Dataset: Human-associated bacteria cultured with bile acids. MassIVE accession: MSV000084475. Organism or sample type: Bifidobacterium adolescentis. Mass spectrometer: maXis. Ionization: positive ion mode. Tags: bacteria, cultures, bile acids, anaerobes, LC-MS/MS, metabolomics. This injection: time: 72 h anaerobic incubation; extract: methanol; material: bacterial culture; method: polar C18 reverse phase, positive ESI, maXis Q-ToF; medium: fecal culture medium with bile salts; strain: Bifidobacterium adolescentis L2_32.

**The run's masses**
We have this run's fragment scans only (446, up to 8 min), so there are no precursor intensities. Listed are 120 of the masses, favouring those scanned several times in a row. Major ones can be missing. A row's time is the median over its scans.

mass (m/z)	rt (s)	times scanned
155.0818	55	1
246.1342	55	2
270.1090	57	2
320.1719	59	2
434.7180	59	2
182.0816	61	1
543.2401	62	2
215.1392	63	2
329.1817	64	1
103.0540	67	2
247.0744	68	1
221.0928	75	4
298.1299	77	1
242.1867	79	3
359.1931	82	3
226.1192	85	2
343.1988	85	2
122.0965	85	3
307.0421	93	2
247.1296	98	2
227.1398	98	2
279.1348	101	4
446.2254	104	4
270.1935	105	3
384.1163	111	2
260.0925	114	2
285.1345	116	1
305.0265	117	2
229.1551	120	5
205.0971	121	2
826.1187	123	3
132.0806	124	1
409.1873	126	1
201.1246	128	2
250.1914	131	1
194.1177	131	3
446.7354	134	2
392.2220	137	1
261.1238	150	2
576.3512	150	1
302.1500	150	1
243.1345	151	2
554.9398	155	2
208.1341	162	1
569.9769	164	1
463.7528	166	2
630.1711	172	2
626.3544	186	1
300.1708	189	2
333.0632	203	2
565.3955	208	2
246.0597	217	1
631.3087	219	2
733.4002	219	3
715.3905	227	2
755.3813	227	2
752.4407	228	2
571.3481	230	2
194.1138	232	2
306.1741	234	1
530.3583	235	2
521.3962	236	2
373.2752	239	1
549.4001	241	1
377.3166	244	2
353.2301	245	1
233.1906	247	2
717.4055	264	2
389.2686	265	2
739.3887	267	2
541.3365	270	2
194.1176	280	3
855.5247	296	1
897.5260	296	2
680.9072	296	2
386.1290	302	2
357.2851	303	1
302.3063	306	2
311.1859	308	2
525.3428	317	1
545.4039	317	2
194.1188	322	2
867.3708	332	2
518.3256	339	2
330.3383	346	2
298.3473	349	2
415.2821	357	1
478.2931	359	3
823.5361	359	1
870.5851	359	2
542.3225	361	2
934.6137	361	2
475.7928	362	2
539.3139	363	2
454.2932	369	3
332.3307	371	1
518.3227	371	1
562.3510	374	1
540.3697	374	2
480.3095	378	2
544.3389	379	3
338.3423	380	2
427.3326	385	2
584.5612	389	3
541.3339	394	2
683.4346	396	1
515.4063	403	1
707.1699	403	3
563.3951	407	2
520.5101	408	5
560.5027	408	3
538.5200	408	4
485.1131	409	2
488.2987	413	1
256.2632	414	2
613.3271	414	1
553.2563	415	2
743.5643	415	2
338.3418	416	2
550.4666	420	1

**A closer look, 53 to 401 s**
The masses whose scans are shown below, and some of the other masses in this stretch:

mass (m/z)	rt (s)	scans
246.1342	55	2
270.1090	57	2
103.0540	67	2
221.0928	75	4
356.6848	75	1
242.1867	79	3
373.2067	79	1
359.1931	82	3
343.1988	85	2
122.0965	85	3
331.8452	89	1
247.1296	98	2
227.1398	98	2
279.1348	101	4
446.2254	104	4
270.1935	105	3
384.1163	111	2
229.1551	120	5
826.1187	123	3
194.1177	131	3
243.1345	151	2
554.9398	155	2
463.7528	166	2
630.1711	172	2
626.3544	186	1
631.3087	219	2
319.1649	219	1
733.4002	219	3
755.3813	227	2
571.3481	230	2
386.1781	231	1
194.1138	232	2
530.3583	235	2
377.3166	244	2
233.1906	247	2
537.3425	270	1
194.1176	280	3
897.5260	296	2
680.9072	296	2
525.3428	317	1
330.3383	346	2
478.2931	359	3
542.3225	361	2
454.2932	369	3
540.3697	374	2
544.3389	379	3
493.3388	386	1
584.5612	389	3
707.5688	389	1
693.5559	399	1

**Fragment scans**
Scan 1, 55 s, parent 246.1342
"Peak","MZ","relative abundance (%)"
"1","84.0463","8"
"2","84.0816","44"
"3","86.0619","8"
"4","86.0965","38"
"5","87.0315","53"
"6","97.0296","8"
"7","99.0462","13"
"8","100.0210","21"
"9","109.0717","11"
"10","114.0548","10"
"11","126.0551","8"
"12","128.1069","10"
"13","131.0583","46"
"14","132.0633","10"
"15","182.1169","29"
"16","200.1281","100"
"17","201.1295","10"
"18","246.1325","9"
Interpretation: Fragment formulas: 200.1281 C10H18NO3+, 182.1169 C10H16NO2+, 128.1069 C7H14NO+, 114.0548 C5H8NO2+, 86.0965 C5H12N+, 84.0816 C5H10N+. The ion is C11H20NO5+. Class: Carboxylic acids and derivatives.
Candidates for C11H19NO5 [M+H]+, with the chance of each: CC(C)CC(C(=O)O)N1CC(O)CC1C(=O)O (0.11); something else (0.89)

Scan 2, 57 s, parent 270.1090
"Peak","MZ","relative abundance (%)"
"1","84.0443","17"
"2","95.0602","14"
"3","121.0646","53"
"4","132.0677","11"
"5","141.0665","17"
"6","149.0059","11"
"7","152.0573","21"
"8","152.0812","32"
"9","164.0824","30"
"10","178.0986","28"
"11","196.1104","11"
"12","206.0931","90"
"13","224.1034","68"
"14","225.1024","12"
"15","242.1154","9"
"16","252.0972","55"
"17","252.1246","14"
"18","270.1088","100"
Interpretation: Ion formula probably C11H16N3O5+. Another ion of the same compound would help confirm this.

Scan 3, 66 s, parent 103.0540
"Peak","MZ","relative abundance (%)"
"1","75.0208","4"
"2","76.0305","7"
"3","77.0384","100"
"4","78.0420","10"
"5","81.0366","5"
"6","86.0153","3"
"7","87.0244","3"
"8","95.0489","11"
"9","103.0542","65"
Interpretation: The ion is C8H7+.

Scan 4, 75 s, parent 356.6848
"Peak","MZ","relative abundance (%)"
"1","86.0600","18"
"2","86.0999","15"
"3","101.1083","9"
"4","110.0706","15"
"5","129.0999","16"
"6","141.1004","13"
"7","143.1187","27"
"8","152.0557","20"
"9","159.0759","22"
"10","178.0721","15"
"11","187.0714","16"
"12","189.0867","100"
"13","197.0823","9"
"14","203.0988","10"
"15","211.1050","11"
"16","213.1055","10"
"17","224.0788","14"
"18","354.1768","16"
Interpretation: Small ions: 143.1187 C7H15N2O+, 110.0706 C5H8N3+, 101.1083 C5H13N2+, 86.0600 C4H8NO+. No confident formula. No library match.

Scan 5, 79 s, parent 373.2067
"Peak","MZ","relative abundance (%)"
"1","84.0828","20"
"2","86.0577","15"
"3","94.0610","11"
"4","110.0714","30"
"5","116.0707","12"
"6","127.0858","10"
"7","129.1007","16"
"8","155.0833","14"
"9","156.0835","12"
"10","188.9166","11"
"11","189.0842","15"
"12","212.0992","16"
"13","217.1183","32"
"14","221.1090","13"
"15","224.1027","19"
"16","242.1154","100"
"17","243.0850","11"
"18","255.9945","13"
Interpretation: Small ions: 116.0707 C5H10NO2+. No confident formula. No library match.

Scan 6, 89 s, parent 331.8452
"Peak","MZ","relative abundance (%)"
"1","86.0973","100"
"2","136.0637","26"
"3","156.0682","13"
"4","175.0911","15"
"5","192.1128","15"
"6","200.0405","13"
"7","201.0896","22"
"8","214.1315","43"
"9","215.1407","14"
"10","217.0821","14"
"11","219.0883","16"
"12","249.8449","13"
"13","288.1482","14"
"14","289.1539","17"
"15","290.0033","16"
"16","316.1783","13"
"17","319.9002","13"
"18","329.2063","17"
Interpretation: Small ions: 86.0973 C5H12N+. No confident formula. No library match.

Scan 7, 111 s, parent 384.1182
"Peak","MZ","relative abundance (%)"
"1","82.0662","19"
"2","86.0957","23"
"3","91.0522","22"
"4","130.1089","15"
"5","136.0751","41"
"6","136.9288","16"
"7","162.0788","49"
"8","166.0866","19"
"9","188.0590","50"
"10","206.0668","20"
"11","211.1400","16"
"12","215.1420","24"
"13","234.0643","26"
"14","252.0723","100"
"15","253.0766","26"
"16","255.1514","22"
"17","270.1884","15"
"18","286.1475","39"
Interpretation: Small ions: 86.0957 C5H12N+, 82.0662 C5H8N+. No confident formula. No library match.

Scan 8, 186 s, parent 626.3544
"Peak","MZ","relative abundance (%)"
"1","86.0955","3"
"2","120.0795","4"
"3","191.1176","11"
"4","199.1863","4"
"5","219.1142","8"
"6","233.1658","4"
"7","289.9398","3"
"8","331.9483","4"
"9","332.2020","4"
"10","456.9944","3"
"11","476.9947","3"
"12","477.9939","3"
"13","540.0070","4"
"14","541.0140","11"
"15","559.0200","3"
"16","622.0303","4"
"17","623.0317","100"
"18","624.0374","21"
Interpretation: Ion C33H48N5O7+, likely [M+H]+ of C33H47N5O7; structure open. Some main peaks are unassigned, so the spectrum may be mixed.

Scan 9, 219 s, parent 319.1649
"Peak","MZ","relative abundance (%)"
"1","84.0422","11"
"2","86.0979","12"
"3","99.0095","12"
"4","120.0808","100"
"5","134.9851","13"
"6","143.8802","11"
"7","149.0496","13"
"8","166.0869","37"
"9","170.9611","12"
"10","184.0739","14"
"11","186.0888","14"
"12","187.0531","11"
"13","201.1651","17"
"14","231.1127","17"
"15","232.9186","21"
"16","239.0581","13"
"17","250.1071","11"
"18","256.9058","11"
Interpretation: Ion formula probably C17H23N2O4+.

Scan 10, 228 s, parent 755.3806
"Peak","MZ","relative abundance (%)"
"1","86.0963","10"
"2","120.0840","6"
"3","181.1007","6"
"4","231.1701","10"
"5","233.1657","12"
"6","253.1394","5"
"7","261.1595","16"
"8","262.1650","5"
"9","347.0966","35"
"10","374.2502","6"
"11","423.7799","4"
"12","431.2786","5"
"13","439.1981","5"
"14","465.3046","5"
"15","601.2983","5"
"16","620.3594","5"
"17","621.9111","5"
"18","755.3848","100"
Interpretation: Small ions: 86.0963 C5H12N+. No confident formula. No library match.

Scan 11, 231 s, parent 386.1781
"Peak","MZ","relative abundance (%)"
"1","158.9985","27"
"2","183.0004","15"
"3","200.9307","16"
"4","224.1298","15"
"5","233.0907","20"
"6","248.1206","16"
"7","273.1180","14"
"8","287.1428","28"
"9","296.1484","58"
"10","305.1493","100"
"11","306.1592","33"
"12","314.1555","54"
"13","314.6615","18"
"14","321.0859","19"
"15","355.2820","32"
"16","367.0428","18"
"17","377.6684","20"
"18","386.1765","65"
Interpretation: No confident formula. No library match.

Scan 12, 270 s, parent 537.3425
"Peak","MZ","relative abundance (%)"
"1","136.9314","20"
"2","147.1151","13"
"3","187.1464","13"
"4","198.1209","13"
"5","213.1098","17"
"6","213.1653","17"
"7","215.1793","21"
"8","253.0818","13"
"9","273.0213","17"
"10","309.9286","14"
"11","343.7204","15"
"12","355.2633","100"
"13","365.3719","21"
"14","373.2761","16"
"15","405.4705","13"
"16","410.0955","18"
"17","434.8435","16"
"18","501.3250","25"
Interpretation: Fragment formulas: 373.2761 C24H37O3+, 355.2633 C24H35O2+, 215.1793 C16H23+, 213.1653 C16H21+. The ion is C30H49O8+. Some main peaks are unassigned, so the spectrum may be mixed.

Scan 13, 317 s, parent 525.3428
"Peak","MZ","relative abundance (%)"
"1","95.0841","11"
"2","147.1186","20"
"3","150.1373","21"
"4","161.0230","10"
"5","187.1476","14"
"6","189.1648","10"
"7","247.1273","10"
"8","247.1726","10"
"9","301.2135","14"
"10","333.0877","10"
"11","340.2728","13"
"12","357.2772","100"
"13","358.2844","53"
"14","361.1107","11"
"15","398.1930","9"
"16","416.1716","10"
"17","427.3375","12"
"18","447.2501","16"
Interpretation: Fragment formulas: 357.2772 C24H37O2+, 189.1648 C14H21+, 187.1476 C14H19+, 161.0230 C9H5O3+. The ion is C29H49O8+.

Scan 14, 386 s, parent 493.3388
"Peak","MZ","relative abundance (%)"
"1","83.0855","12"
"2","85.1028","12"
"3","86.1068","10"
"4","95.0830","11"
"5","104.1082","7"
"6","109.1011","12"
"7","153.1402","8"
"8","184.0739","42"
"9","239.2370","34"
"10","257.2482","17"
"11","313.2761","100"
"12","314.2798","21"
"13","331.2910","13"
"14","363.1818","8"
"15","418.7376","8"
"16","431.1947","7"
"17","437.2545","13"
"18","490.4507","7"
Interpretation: Neutral losses: C6H12O6 to 313.2761. Small ions: 109.1011 C8H13+, 83.0855 C6H11+. No confident formula. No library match.

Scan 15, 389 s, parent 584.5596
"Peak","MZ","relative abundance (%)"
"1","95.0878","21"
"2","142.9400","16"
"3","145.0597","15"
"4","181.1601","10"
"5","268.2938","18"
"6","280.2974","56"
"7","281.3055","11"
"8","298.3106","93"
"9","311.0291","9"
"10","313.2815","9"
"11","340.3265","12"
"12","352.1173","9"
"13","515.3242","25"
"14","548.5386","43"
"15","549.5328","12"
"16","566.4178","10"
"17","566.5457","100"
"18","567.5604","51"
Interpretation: Neutral losses: 2 H2O to 548.5386. The ion is C36H74NO4+.

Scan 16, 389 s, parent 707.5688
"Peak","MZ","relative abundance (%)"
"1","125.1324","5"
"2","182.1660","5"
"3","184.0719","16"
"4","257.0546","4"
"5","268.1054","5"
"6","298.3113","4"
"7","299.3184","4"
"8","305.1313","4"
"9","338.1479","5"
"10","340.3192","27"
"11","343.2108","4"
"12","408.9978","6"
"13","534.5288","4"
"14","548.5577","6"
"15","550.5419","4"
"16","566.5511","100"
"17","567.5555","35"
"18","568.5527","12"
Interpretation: Neutral losses: C2H8NO4P to 566.5511. The ion is C38H80N2O7P+. This scan alone may not settle the call.

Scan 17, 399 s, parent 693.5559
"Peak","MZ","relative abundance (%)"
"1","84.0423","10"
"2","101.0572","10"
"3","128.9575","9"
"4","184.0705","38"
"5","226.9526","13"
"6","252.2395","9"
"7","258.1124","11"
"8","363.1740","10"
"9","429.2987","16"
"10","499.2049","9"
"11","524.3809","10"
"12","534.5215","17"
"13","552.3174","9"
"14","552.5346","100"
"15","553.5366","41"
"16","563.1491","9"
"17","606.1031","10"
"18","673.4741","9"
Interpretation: Neutral losses: C2H8NO4P to 552.5346. Ion formula probably C37H78N2O7P+.

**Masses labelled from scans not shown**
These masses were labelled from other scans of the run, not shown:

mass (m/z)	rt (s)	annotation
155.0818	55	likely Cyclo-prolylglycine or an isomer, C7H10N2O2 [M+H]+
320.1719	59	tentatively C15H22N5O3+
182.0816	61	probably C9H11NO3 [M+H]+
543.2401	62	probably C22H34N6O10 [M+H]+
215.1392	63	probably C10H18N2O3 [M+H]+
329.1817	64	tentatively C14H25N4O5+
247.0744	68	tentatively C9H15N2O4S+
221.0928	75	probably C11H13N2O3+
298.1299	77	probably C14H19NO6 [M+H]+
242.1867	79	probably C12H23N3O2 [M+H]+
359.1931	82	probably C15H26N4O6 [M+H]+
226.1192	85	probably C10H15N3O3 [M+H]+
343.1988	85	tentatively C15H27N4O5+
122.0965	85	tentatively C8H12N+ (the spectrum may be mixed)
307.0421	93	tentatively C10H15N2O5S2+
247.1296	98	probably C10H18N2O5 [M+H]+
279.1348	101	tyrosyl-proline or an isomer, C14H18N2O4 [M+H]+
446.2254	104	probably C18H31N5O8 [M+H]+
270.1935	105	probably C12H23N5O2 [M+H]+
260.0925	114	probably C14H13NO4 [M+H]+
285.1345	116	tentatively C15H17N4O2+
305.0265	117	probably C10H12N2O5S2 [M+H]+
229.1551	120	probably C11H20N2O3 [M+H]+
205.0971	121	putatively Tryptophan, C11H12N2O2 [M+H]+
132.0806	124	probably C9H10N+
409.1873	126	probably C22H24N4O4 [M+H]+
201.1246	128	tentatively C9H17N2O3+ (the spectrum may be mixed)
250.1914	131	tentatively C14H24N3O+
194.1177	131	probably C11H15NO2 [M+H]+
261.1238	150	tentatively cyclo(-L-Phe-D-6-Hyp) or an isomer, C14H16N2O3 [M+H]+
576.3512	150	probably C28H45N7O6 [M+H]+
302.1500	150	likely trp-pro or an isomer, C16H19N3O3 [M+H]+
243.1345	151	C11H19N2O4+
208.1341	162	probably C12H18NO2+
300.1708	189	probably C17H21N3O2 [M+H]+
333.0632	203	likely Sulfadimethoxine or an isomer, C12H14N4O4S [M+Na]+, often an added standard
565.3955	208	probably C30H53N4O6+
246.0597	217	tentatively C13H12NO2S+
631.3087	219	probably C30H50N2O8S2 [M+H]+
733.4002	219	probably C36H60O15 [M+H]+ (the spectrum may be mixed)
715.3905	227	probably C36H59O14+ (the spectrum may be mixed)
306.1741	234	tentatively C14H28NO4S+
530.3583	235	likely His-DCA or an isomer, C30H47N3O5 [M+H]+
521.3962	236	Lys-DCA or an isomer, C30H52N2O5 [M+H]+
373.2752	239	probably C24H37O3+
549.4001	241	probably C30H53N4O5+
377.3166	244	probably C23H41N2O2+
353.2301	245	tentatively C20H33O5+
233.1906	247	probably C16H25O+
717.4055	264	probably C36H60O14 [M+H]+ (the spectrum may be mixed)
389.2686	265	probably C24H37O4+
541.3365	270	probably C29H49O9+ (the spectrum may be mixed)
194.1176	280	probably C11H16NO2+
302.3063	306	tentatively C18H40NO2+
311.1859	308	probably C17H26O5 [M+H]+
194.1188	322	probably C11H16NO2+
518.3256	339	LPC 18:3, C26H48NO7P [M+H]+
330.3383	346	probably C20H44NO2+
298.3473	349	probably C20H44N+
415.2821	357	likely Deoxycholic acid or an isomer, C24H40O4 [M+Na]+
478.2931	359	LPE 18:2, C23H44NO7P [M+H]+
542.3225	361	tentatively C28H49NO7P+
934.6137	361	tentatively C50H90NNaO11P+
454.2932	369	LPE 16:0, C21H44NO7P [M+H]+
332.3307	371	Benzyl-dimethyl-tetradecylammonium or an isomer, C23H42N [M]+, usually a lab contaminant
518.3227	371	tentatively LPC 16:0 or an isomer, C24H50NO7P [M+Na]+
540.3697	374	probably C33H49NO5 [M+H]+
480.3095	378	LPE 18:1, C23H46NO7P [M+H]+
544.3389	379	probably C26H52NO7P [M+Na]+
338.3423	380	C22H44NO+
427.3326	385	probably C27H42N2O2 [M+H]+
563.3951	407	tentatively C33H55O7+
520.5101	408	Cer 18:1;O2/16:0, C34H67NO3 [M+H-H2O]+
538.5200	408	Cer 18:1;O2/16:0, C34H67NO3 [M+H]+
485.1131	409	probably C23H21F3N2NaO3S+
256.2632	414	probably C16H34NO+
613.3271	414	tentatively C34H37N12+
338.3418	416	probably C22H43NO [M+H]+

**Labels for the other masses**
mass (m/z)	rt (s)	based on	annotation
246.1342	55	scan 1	C11H20NO5+
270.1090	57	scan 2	tentatively C11H16N3O5+
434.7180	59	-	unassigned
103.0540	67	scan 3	C8H7+
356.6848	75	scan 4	unassigned
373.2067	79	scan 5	unassigned
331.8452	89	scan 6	unassigned
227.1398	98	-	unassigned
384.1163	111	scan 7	unassigned
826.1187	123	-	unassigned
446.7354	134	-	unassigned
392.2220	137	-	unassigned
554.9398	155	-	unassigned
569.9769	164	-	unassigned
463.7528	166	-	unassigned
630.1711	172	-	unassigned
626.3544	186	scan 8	probably C33H47N5O7 [M+H]+ (the spectrum may be mixed)
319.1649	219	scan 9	tentatively C17H23N2O4+
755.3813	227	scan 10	unassigned
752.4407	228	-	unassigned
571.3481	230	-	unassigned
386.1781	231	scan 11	unassigned
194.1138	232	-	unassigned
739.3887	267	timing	probably [M+Na]+ of the molecule that gives 717.4055 (C36H60O14)
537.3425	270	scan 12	probably C30H49O8+ (the spectrum may be mixed)
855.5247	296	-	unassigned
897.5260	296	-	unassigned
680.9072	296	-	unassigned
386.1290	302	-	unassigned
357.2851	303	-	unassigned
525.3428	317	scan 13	probably C29H49O8+
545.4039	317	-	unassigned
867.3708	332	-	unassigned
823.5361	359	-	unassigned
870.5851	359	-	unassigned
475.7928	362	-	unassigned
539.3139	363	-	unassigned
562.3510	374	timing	probably [M+Na]+ of the molecule that gives 540.3697 (C33H49NO5)
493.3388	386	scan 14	unassigned
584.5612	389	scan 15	probably C36H74NO4+
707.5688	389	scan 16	probably C38H80N2O7P+
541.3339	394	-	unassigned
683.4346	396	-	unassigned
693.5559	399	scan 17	tentatively C37H78N2O7P+
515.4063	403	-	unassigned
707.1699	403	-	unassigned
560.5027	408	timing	probably [M+Na]+ of the molecule that gives 538.5200 (Cer 18:1;O2/16:0)
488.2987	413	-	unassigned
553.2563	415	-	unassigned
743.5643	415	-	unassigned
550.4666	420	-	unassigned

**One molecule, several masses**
- At 264 s, 2 masses probably come from one molecule, C36H60O14: 717.4055 [M+H]+ and 739.3887 [M+Na]+.
- At 374 s, 2 masses probably come from one molecule, C33H49NO5: 540.3697 [M+H]+ and 562.3510 [M+Na]+.
- At 408 s, 2 masses probably come from one molecule, Cer 18:1;O2/16:0 (C34H67NO3): 538.5200 [M+H]+ and 560.5027 [M+Na]+.